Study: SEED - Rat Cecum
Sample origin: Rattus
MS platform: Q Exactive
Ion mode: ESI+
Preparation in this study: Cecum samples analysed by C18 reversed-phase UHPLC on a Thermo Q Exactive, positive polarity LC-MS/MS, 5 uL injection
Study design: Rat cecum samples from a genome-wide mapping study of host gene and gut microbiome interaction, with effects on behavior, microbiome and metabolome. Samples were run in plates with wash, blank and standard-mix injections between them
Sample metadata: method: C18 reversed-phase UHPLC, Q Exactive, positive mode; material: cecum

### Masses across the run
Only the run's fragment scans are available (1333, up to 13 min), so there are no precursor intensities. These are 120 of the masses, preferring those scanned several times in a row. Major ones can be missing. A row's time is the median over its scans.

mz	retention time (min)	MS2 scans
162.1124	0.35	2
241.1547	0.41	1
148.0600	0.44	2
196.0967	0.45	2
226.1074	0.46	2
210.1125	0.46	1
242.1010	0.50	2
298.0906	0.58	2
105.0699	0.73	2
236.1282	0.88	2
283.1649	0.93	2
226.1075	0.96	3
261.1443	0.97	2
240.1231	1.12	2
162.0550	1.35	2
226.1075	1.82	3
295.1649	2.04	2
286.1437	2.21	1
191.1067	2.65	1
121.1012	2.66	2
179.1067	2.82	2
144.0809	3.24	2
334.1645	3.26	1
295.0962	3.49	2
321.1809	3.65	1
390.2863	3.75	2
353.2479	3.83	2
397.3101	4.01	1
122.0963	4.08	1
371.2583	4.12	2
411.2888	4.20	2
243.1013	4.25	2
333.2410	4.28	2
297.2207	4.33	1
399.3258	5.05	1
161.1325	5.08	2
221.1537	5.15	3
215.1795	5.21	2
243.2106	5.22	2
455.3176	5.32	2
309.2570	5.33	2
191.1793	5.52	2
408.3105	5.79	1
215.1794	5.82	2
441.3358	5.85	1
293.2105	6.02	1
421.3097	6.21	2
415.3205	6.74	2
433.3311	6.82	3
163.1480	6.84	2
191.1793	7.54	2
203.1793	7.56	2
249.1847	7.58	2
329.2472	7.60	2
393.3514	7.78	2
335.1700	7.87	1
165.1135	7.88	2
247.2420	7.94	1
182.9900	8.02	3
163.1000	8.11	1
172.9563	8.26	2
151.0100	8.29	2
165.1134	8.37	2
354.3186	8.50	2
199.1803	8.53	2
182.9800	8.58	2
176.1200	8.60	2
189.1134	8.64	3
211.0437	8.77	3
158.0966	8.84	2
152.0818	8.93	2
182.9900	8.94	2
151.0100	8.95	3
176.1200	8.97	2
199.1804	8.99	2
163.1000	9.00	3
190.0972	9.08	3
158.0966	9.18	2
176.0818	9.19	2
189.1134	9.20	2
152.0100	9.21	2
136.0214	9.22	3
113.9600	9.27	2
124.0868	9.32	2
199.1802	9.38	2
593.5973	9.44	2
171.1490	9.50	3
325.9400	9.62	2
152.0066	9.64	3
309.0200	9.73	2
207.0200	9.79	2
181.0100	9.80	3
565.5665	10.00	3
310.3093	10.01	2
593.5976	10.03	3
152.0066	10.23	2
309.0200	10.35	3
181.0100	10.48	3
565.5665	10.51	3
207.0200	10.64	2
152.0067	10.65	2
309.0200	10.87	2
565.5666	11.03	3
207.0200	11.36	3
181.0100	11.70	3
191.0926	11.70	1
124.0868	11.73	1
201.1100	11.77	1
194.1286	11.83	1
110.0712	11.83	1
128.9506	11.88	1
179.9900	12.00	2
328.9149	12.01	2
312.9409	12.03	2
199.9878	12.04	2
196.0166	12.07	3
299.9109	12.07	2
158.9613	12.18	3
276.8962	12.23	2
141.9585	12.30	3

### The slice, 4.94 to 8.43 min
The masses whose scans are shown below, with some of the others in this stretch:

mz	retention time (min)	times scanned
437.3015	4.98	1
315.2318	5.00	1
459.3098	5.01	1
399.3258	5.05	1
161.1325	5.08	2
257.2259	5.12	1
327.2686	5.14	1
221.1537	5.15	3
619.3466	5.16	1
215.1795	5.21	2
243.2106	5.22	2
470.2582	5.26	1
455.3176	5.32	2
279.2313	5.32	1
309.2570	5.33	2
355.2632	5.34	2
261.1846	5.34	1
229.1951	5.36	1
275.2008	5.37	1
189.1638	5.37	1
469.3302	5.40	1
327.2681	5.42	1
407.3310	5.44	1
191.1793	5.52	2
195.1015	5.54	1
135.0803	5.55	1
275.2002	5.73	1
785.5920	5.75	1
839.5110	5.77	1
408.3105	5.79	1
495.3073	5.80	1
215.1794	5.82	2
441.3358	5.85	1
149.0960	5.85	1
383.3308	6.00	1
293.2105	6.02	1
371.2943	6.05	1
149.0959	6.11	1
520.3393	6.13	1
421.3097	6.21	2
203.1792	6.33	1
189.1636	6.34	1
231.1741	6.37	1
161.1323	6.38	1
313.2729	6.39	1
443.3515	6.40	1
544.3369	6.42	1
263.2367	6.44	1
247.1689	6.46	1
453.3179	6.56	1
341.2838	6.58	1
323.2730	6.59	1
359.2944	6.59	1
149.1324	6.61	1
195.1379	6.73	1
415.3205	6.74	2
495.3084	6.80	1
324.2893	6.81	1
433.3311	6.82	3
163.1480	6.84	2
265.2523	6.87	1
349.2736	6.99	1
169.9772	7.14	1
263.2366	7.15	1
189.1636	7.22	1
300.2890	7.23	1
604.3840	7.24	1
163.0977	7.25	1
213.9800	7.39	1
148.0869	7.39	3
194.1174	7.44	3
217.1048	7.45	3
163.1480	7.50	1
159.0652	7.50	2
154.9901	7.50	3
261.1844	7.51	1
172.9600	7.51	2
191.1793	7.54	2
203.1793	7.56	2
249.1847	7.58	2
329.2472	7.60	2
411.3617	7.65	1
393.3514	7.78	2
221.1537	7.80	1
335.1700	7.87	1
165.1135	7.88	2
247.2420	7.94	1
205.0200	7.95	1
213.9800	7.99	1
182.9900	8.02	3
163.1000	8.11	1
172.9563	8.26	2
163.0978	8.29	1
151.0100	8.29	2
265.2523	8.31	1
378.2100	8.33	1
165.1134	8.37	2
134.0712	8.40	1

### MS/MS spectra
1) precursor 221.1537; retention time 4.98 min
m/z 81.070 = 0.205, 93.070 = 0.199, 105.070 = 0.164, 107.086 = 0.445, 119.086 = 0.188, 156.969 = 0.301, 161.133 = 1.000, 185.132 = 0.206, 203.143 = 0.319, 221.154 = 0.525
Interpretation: Likely formula C14H20O2 ([M+H]+, ion C14H21O2+). Estimated probability 0.86.
Peaks: 81.070 C6H9+ (loss of C8H12O2); 93.070 C7H9+ (loss of C7H12O2); 105.070 C8H9+ (loss of C6H12O2); 107.086 C8H11+ (loss of C6H10O2); 119.086 C9H11+ (loss of C5H10O2); 161.133 C12H17+ (loss of C2H4O2); 185.132 C14H17+ (loss of 2 H2O); 203.143 C14H19O+ (loss of H2O); 221.154 C14H21O2+ (precursor)

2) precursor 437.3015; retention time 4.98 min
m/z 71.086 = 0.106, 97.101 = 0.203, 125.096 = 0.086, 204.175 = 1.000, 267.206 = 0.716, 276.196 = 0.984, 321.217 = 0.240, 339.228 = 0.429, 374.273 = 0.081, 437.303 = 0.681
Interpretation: The ion is C24H41N2O5+. Estimated probability 0.93.
Peaks: 71.086 C5H11+; 97.101 C7H13+; 125.096 C8H13O+; 204.175 C14H22N+; 267.206 C15H27N2O2+ (loss of C9H14O3); 276.196 C17H26NO2+ (loss of C7H15NO3); 321.217 C18H29N2O3+ (loss of C6H12O2); 339.228 C18H31N2O4+ (loss of C6H10O); 437.303 C24H41N2O5+ (precursor)

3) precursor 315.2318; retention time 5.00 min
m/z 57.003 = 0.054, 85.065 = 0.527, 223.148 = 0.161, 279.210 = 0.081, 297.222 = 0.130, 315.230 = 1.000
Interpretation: Tentative composition C21H31O2+. Estimated probability 0.77.
Structure candidates, most likely first: CC(=O)C1CCC2C3CCC4CC(=O)CCC4(C)C3=CCC12C as [M+H]+ (0.22); Alfaxalone, CC(=O)C1CCC2C3CCC4CC(O)CCC4(C)C3C(=O)CC12C as [M+H-H2O]+ (0.04); something else (0.74)
Peaks: 85.065 C5H9O+; 279.210 C21H27+ (loss of 2 H2O); 297.222 C21H29O+ (loss of H2O); 315.230 C21H31O2+ (precursor)

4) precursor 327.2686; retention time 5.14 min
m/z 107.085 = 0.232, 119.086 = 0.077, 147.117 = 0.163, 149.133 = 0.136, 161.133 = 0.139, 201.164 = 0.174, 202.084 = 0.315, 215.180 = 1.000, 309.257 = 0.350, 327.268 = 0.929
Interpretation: The ion is C23H35O+. Estimated probability 1.00.
Structure candidates for C23H34O [M+H]+, most likely first: C=C1C=CCC23CCC4C(CCC5CC(O)CCC54C)C2CCC13 (0.07); C#CC(C)C1CCC2C3CC=C4CC(O)CCC4(C)C3CCC12C (0.06); CC1CC(O)CC2CCC3=C4CCC5CCCCC5C4=CCC3C12 (0.03); something else (0.84)
Peaks: 107.085 C8H11+; 119.086 C9H11+; 147.117 C11H15+ (loss of C12H20O); 149.133 C11H17+ (loss of C12H18O); 161.133 C12H17+ (loss of C11H18O); 201.164 C15H21+ (loss of C8H14O); 215.180 C16H23+ (loss of C7H12O); 309.257 C23H33+ (loss of H2O); 327.268 C23H35O+ (precursor)

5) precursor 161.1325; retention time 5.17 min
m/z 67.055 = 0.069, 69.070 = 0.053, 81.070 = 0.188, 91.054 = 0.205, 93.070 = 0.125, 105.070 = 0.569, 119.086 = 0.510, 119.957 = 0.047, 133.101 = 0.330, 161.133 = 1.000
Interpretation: The ion is C12H17+. Estimated probability 0.99.
Peaks: 67.055 C5H7+ (loss of C7H10); 69.070 C5H9+ (loss of C7H8); 81.070 C6H9+ (loss of C6H8); 91.054 C7H7+ (loss of C5H10); 93.070 C7H9+ (loss of C5H8); 105.070 C8H9+ (loss of C4H8); 119.086 C9H11+ (loss of C3H6); 133.101 C10H13+ (loss of C2H4); 161.133 C12H17+ (precursor)

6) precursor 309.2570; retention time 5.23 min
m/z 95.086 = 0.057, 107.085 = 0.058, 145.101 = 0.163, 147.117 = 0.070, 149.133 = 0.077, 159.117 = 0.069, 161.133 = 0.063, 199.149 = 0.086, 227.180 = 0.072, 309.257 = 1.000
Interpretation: The ion is C23H33+. Estimated probability 0.95.
Peaks: 95.086 C7H11+; 107.085 C8H11+; 145.101 C11H13+ (loss of C12H20); 147.117 C11H15+ (loss of C12H18); 149.133 C11H17+ (loss of C12H16); 159.117 C12H15+ (loss of C11H18); 161.133 C12H17+ (loss of C11H16); 199.149 C15H19+ (loss of C8H14); 227.180 C17H23+ (loss of C6H10); 309.257 C23H33+ (precursor)

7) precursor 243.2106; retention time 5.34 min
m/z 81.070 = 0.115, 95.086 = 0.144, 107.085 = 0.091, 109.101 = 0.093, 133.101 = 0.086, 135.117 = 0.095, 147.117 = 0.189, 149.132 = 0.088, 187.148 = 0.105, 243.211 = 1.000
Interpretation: The ion is C18H27+. Estimated probability 1.00.
Peaks: 81.070 C6H9+ (loss of C12H18); 95.086 C7H11+ (loss of C11H16); 107.085 C8H11+ (loss of C10H16); 109.101 C8H13+ (loss of C10H14); 133.101 C10H13+ (loss of C8H14); 135.117 C10H15+ (loss of C8H12); 147.117 C11H15+ (loss of C7H12); 149.132 C11H17+ (loss of C7H10); 187.148 C14H19+ (loss of C4H8); 243.211 C18H27+ (precursor)

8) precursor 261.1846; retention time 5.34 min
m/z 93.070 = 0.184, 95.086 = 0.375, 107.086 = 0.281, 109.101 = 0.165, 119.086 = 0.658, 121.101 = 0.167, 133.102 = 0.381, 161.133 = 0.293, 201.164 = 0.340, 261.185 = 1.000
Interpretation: The ion is C17H25O2+. Estimated probability 1.00.
Peaks: 93.070 C7H9+ (loss of C10H16O2); 95.086 C7H11+ (loss of C10H14O2); 107.086 C8H11+ (loss of C9H14O2); 109.101 C8H13+ (loss of C9H12O2); 119.086 C9H11+ (loss of C8H14O2); 121.101 C9H13+ (loss of C8H12O2); 133.102 C10H13+ (loss of C7H12O2); 161.133 C12H17+ (loss of C5H8O2); 201.164 C15H21+ (loss of C2H4O2); 261.185 C17H25O2+ (precursor)

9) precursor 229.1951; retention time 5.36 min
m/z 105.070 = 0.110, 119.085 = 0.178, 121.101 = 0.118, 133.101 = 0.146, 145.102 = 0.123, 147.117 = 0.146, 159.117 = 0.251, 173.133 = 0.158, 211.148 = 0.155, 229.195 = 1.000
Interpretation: The ion is C17H25+. Estimated probability 0.99.
Peaks: 105.070 C8H9+ (loss of C9H16); 119.085 C9H11+ (loss of C8H14); 121.101 C9H13+ (loss of C8H12); 133.101 C10H13+ (loss of C7H12); 145.102 C11H13+ (loss of C6H12); 147.117 C11H15+ (loss of C6H10); 159.117 C12H15+ (loss of C5H10); 173.133 C13H17+ (loss of C4H8); 229.195 C17H25+ (precursor)

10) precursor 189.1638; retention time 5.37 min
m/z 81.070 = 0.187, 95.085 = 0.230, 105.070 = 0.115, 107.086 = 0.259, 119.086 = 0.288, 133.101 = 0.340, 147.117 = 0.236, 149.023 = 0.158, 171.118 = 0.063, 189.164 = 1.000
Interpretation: The ion is C14H21+. Estimated probability 1.00.
Peaks: 81.070 C6H9+ (loss of C8H12); 95.085 C7H11+ (loss of C7H10); 105.070 C8H9+ (loss of C6H12); 107.086 C8H11+ (loss of C6H10); 119.086 C9H11+ (loss of C5H10); 133.101 C10H13+ (loss of C4H8); 147.117 C11H15+ (loss of C3H6); 189.164 C14H21+ (precursor)

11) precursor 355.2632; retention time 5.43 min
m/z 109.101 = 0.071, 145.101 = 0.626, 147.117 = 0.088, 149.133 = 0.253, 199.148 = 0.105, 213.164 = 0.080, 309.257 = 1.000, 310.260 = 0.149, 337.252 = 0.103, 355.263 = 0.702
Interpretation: The ion is C24H35O2+. Estimated probability 1.00. Likely class: Steroids and steroid derivatives.
Peaks: 109.101 C8H13+; 145.101 C11H13+; 147.117 C11H15+; 149.133 C11H17+; 199.148 C15H19+ (loss of C9H16O2); 213.164 C16H21+ (loss of C8H14O2); 309.257 C23H33+ (loss of CH2O2); 337.252 C24H33O+ (loss of H2O); 355.263 C24H35O2+ (precursor)

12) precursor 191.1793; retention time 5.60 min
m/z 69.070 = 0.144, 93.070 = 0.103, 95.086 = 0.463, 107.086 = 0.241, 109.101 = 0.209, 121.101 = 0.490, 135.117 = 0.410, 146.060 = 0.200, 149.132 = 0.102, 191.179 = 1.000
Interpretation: The ion is C14H23+. Estimated probability 1.00.
Peaks: 69.070 C5H9+ (loss of C9H14); 93.070 C7H9+ (loss of C7H14); 95.086 C7H11+ (loss of C7H12); 107.086 C8H11+ (loss of C6H12); 109.101 C8H13+ (loss of C6H10); 121.101 C9H13+ (loss of C5H10); 135.117 C10H15+ (loss of C4H8); 149.132 C11H17+ (loss of C3H6); 191.179 C14H23+ (precursor)

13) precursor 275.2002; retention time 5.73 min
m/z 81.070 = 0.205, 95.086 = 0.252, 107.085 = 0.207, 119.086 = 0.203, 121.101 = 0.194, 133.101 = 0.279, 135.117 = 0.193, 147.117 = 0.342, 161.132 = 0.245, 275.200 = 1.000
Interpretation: The ion is C18H27O2+. Estimated probability 1.00. Likely class: Fatty Acyls.
Peaks: 81.070 C6H9+ (loss of C12H18O2); 95.086 C7H11+ (loss of C11H16O2); 107.085 C8H11+ (loss of C10H16O2); 119.086 C9H11+ (loss of C9H16O2); 121.101 C9H13+ (loss of C9H14O2); 133.101 C10H13+ (loss of C8H14O2); 135.117 C10H15+ (loss of C8H12O2); 147.117 C11H15+ (loss of C7H12O2); 161.132 C12H17+ (loss of C6H10O2); 275.200 C18H27O2+ (precursor)

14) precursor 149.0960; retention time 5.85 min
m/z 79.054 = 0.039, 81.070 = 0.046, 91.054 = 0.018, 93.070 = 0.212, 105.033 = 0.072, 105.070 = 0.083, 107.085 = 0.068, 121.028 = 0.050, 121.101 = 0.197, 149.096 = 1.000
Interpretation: Likely formula C10H12O ([M+H]+, ion C10H13O+). Estimated probability 0.72.
Structure candidates for C10H12O [M+H]+, most likely first: Mesitaldehyde, Cc1cc(C)c(C=O)c(C)c1 (0.11); Cuminaldehyde, CC(C)c1ccc(C=O)cc1 (0.03); 2,4,5-trimethylbenzaldehyde, Cc1cc(C)c(C=O)cc1C (0.03); something else (0.83)
Peaks: 79.054 C6H7+ (loss of C4H6O); 81.070 C6H9+ (loss of C4H4O); 91.054 C7H7+ (loss of C3H6O); 93.070 C7H9+ (loss of C3H4O); 105.033 C7H5O+ (loss of C3H8); 105.070 C8H9+ (loss of C2H4O); 107.085 C8H11+ (loss of C2H2O); 121.101 C9H13+ (loss of CO); 149.096 C10H13O+ (precursor)

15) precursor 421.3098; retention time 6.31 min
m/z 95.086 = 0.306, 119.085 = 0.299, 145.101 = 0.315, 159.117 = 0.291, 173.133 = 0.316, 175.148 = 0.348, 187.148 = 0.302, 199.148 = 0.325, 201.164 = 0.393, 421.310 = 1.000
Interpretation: The ion is C29H41O2+. Estimated probability 0.99.
Peaks: 95.086 C7H11+; 119.085 C9H11+; 145.101 C11H13+; 159.117 C12H15+; 173.133 C13H17+; 175.148 C13H19+; 187.148 C14H19+; 199.148 C15H19+; 201.164 C15H21+; 421.310 C29H41O2+ (precursor)

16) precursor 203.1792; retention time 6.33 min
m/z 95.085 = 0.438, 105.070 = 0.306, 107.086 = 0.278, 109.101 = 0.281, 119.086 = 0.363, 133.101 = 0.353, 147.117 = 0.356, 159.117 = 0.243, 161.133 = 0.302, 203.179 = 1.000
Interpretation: The ion is C15H23+. Estimated probability 1.00.
Peaks: 95.085 C7H11+ (loss of C8H12); 105.070 C8H9+ (loss of C7H14); 107.086 C8H11+ (loss of C7H12); 109.101 C8H13+ (loss of C7H10); 119.086 C9H11+ (loss of C6H12); 133.101 C10H13+ (loss of C5H10); 147.117 C11H15+ (loss of C4H8); 159.117 C12H15+ (loss of C3H8); 161.133 C12H17+ (loss of C3H6); 203.179 C15H23+ (precursor)

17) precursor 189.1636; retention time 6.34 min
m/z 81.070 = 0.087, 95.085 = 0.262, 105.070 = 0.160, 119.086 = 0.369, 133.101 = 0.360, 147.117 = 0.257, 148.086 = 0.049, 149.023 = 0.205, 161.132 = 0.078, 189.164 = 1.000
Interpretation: The ion is C14H21+. Estimated probability 1.00.
Peaks: 81.070 C6H9+ (loss of C8H12); 95.085 C7H11+ (loss of C7H10); 105.070 C8H9+ (loss of C6H12); 119.086 C9H11+ (loss of C5H10); 133.101 C10H13+ (loss of C4H8); 147.117 C11H15+ (loss of C3H6); 161.132 C12H17+ (loss of C2H4); 189.164 C14H21+ (precursor)

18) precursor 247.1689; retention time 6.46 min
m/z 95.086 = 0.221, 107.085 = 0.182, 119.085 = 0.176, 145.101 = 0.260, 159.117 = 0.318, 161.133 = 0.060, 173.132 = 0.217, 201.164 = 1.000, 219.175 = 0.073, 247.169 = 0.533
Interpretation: The ion is C16H23O2+. Estimated probability 1.00.
Peaks: 95.086 C7H11+ (loss of C9H12O2); 107.085 C8H11+ (loss of C8H12O2); 119.085 C9H11+ (loss of C7H12O2); 145.101 C11H13+ (loss of C5H10O2); 159.117 C12H15+ (loss of C4H8O2); 161.133 C12H17+ (loss of C4H6O2); 173.132 C13H17+ (loss of C3H6O2); 201.164 C15H21+ (loss of CH2O2); 219.175 C15H23O+ (loss of CO); 247.169 C16H23O2+ (precursor)

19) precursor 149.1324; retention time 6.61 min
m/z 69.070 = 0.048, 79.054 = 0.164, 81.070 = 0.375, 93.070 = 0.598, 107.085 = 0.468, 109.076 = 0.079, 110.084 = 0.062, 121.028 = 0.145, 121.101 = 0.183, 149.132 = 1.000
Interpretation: The ion is C11H17+. Estimated probability 1.00.
Peaks: 69.070 C5H9+ (loss of C6H8); 79.054 C6H7+ (loss of C5H10); 81.070 C6H9+ (loss of C5H8); 93.070 C7H9+ (loss of C4H8); 107.085 C8H11+ (loss of C3H6); 121.101 C9H13+ (loss of C2H4); 149.132 C11H17+ (precursor)

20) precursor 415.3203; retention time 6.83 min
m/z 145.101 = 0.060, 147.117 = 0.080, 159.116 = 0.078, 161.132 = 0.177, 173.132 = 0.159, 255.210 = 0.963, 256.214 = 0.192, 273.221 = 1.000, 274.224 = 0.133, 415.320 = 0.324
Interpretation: The ion is C27H43O3+. Estimated probability 1.00.
Peaks: 145.101 C11H13+; 147.117 C11H15+; 159.116 C12H15+; 161.132 C12H17+; 173.132 C13H17+; 255.210 C19H27+ (loss of C8H16O3); 273.221 C19H29O+ (loss of C8H14O2); 415.320 C27H43O3+ (precursor)

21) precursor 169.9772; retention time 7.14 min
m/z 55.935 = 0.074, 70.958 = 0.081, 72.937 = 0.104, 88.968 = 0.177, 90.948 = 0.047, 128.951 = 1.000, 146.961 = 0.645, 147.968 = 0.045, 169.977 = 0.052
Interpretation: Reads as inorganic or metal-containing ion. Estimated probability 0.80.

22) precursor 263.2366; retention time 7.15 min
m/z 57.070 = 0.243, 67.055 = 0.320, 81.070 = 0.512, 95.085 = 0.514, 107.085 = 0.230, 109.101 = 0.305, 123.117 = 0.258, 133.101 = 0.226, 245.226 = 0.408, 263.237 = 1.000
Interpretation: The ion is C18H31O+. Estimated probability 1.00. Likely class: Fatty Acyls.
Peaks: 57.070 C4H9+; 67.055 C5H7+ (loss of C13H24O); 81.070 C6H9+ (loss of C12H22O); 95.085 C7H11+ (loss of C11H20O); 107.085 C8H11+ (loss of C10H20O); 109.101 C8H13+ (loss of C10H18O); 123.117 C9H15+ (loss of C9H16O); 133.101 C10H13+ (loss of C8H18O); 245.226 C18H29+ (loss of H2O); 263.237 C18H31O+ (precursor)

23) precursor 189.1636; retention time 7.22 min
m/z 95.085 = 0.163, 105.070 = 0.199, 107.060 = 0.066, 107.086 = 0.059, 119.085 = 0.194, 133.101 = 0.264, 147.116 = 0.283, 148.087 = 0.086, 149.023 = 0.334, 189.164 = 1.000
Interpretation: The ion is C14H21+. Estimated probability 1.00.
Structure candidates for C14H22O [M+H-H2O]+, most likely first: C=C(C)C1CCC2(C)CCC(O)C=C2C1 (0.04); CC1=CC2(C=CC(C)O2)C(C(C)C)CC1 (0.03); 7,7-dimethyl-6-methylidenetricyclo[6.2.1.01,5]undecan-3-ol, C=C1C2CC(O)CC23CCC(C3)C1(C)C (0.03); something else (0.90)
Peaks: 95.085 C7H11+ (loss of C7H10); 105.070 C8H9+ (loss of C6H12); 107.086 C8H11+ (loss of C6H10); 119.085 C9H11+ (loss of C5H10); 133.101 C10H13+ (loss of C4H8); 147.116 C11H15+ (loss of C3H6); 189.164 C14H21+ (precursor)

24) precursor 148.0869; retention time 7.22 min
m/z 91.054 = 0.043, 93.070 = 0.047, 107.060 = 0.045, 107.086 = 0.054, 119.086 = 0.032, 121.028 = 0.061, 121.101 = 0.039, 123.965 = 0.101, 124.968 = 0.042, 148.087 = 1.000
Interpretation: Tentative composition C8H10N3+.

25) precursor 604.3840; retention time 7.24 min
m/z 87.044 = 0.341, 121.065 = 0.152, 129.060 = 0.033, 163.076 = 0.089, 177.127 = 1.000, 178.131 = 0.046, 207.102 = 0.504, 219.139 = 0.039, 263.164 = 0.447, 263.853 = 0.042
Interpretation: Likely Cc1cc(CCC(=O)OCCOCCOCCOC(=O)CCc2cc(C)c(O)c(C(C)(C)C)c2)cc(C(C)(C)C)c1O (C34H50O8, [M+NH4]+). Estimated probability 0.85. Likely class: Benzene and substituted derivatives.
Structure candidates for C34H50O8 [M+NH4]+, most likely first: Cc1cc(CCC(=O)OCCOCCOCCOC(=O)CCc2cc(C)c(O)c(C(C)(C)C)c2)cc(C(C)(C)C)c1O (0.85); something else (0.15)
Peaks: 87.044 C4H7O2+; 121.065 C8H9O+; 163.076 C10H11O2+; 177.127 C12H17O+ (piece *Cc1cc(C)c(O)c(C(C)(C)C)c1); 207.102 C12H15O3+; 263.164 C16H23O3+ (piece *CCOC(=O)CCc1cc(C)c(O)c(C(C)(C)C)c1)

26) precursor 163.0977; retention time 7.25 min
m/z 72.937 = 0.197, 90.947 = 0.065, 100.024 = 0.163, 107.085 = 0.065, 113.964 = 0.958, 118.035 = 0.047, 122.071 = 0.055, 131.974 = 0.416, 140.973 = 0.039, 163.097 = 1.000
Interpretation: Tentative composition C8H11N4+. The call may need more than this one scan. Some main peaks are unassigned, so the spectrum may be mixed.

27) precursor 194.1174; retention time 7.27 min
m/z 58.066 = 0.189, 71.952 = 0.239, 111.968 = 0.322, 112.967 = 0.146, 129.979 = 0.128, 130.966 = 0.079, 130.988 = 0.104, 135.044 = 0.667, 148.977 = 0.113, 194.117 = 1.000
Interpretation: Likely formula C11H16NO2 ([M]+, ion C11H16NO2+).

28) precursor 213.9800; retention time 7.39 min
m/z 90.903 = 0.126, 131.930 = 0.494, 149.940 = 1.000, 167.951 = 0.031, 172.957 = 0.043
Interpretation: Reads as inorganic or metal-containing ion. Estimated probability 0.80.

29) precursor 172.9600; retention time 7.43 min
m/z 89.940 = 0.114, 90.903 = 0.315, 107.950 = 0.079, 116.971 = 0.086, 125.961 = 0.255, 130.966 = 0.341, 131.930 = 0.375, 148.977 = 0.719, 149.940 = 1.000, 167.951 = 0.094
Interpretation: Reads as inorganic or metal-containing ion. Estimated probability 0.80.

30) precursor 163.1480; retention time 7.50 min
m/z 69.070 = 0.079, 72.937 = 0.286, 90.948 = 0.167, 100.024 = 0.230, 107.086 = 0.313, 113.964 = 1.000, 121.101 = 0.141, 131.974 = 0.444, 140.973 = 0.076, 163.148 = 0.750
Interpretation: The ion is C12H19+. This scan alone may not settle the call.

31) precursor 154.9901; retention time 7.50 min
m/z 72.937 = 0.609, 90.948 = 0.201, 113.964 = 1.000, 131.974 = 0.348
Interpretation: Reads as inorganic or metal-containing ion. Estimated probability 0.80.

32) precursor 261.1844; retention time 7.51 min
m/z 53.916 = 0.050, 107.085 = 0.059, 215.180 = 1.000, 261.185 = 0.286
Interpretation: Likely formula C17H24O2 ([M+H]+, ion C17H25O2+). Estimated probability 0.76.
Structure candidates for C17H24O2 [M+H]+, most likely first: CC1(C)CC2(CC3CC2C2C4CCC(C4)C32)C(=O)O1 (0.08); CC12CCCC3(C)C(CC1)CC1=C(C(=O)O)CCC123 (0.03); something else (0.89)
Peaks: 107.085 C8H11+ (loss of C9H14O2); 215.180 C16H23+ (loss of CH2O2); 261.185 C17H25O2+ (precursor)

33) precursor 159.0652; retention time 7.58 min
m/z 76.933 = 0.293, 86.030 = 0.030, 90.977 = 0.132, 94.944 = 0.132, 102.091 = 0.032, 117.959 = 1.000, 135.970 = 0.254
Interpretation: Reads as inorganic or metal-containing ion. Estimated probability 0.80.

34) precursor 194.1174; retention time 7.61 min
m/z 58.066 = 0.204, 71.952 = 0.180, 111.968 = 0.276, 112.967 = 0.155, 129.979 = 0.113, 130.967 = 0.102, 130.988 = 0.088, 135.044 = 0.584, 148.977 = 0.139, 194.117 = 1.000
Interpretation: Likely formula C11H16NO2 ([M]+, ion C11H16NO2+).

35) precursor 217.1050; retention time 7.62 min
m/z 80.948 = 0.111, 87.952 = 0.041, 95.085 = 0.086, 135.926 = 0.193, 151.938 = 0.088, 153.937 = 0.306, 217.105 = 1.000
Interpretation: Reads as inorganic or metal-containing ion. Estimated probability 0.80.

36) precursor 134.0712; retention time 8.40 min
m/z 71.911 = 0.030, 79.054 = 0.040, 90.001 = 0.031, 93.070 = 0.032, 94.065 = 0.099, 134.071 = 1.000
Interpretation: Likely formula C7H7N3 ([M+H]+, ion C7H8N3+). Estimated probability 0.91.
Structure candidates for C7H7N3 [M+H]+, most likely first: 5-methyl-3H-pyrazolo[3,4-c]pyridine, Cc1cc2c(cn1)N=NC2 (0.09); 6-methyl-3H-pyrazolo[3,4-b]pyridine, Cc1ccc2c(n1)N=NC2 (0.06); 1-Methylbenzotriazole, Cn1nnc2ccccc21 (0.06); something else (0.79)
Peaks: 79.054 C6H7+ (loss of CHN3); 94.065 C6H8N+ (loss of CN2); 134.071 C7H8N3+ (precursor)

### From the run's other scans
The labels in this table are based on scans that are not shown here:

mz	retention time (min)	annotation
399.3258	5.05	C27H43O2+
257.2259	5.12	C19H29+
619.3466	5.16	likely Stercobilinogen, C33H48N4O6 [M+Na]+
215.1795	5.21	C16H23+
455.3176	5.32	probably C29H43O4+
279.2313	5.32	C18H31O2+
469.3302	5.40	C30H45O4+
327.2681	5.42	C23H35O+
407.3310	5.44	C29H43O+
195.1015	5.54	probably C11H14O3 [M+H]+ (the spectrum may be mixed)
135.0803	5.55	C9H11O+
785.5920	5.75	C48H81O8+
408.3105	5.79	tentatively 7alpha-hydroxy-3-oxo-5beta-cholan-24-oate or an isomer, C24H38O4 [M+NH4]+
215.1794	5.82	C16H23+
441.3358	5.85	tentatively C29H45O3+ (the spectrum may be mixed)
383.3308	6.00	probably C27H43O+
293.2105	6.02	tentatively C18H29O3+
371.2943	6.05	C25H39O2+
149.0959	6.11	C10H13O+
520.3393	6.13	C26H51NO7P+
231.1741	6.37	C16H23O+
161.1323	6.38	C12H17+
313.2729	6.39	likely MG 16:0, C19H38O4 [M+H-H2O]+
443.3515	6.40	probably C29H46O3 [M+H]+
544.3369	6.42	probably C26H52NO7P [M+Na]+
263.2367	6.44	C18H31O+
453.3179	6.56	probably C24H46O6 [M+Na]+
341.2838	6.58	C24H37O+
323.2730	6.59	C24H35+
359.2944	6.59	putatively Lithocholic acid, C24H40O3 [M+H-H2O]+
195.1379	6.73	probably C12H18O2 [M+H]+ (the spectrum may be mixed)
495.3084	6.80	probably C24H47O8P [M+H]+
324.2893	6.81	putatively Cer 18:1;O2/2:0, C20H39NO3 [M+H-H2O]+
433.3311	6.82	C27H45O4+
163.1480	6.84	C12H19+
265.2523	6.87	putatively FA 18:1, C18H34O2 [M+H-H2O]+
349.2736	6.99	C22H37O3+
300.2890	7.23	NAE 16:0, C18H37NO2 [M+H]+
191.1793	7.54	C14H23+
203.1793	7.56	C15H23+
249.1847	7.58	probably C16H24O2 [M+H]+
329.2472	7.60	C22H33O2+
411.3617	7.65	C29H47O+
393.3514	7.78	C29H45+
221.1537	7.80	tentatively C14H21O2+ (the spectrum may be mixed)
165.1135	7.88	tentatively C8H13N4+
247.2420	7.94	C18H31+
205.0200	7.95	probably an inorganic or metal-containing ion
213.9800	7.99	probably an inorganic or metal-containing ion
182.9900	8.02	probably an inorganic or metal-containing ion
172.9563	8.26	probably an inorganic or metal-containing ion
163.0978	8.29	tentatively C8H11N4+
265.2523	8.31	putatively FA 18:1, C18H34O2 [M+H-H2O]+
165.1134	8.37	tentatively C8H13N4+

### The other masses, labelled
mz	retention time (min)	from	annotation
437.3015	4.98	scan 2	C24H41N2O5+
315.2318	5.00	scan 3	tentatively C21H31O2+
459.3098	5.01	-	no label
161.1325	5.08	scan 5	C12H17+
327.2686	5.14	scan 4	C23H35O+
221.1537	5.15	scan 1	probably C14H20O2 [M+H]+
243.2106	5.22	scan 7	C18H27+
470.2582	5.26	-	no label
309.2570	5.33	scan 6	C23H33+
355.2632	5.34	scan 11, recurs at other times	C24H35O2+ (perhaps background, or a peak's tail)
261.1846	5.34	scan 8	C17H25O2+
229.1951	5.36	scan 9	C17H25+
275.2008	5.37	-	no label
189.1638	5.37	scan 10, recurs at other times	C14H21+ (perhaps background, or a peak's tail)
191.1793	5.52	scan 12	C14H23+
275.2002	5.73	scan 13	C18H27O2+
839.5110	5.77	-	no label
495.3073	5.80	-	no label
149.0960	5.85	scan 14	probably C10H12O [M+H]+
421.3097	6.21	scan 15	C29H41O2+
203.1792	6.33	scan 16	C15H23+
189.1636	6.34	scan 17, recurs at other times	C14H21+ (perhaps background, or a peak's tail)
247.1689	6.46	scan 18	C16H23O2+
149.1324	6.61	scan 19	C11H17+
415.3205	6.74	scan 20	C27H43O3+
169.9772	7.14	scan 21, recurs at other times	probably an inorganic or metal-containing ion (perhaps background, or a peak's tail)
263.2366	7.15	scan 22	C18H31O+
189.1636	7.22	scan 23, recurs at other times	C14H21+ (perhaps background, or a peak's tail)
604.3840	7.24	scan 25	likely Cc1cc(CCC(=O)OCCOCCOCCOC(=O)CCc2cc(C)c(O)c(C(C)(C)C)c2)cc(C(C)(C)C)c1O, C34H50O8 [M+NH4]+, usually a lab contaminant
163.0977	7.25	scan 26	tentatively C8H11N4+ (the spectrum may be mixed)
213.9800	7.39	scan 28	probably an inorganic or metal-containing ion
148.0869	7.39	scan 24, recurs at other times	tentatively C8H10N3+ (perhaps background, or a peak's tail)
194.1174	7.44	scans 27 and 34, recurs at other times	probably C11H16NO2 [M]+ (perhaps background, or a peak's tail)
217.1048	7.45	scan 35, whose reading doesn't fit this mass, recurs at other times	no label (perhaps background, or a peak's tail)
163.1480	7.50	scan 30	probably C12H19+
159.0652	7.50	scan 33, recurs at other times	probably an inorganic or metal-containing ion (perhaps background, or a peak's tail)
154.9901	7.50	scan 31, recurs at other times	probably an inorganic or metal-containing ion (perhaps background, or a peak's tail)
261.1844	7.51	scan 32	probably C17H24O2 [M+H]+
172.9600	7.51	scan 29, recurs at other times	probably an inorganic or metal-containing ion (perhaps background, or a peak's tail)
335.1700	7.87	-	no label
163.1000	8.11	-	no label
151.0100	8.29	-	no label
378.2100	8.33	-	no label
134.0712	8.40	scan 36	probably C7H7N3 [M+H]+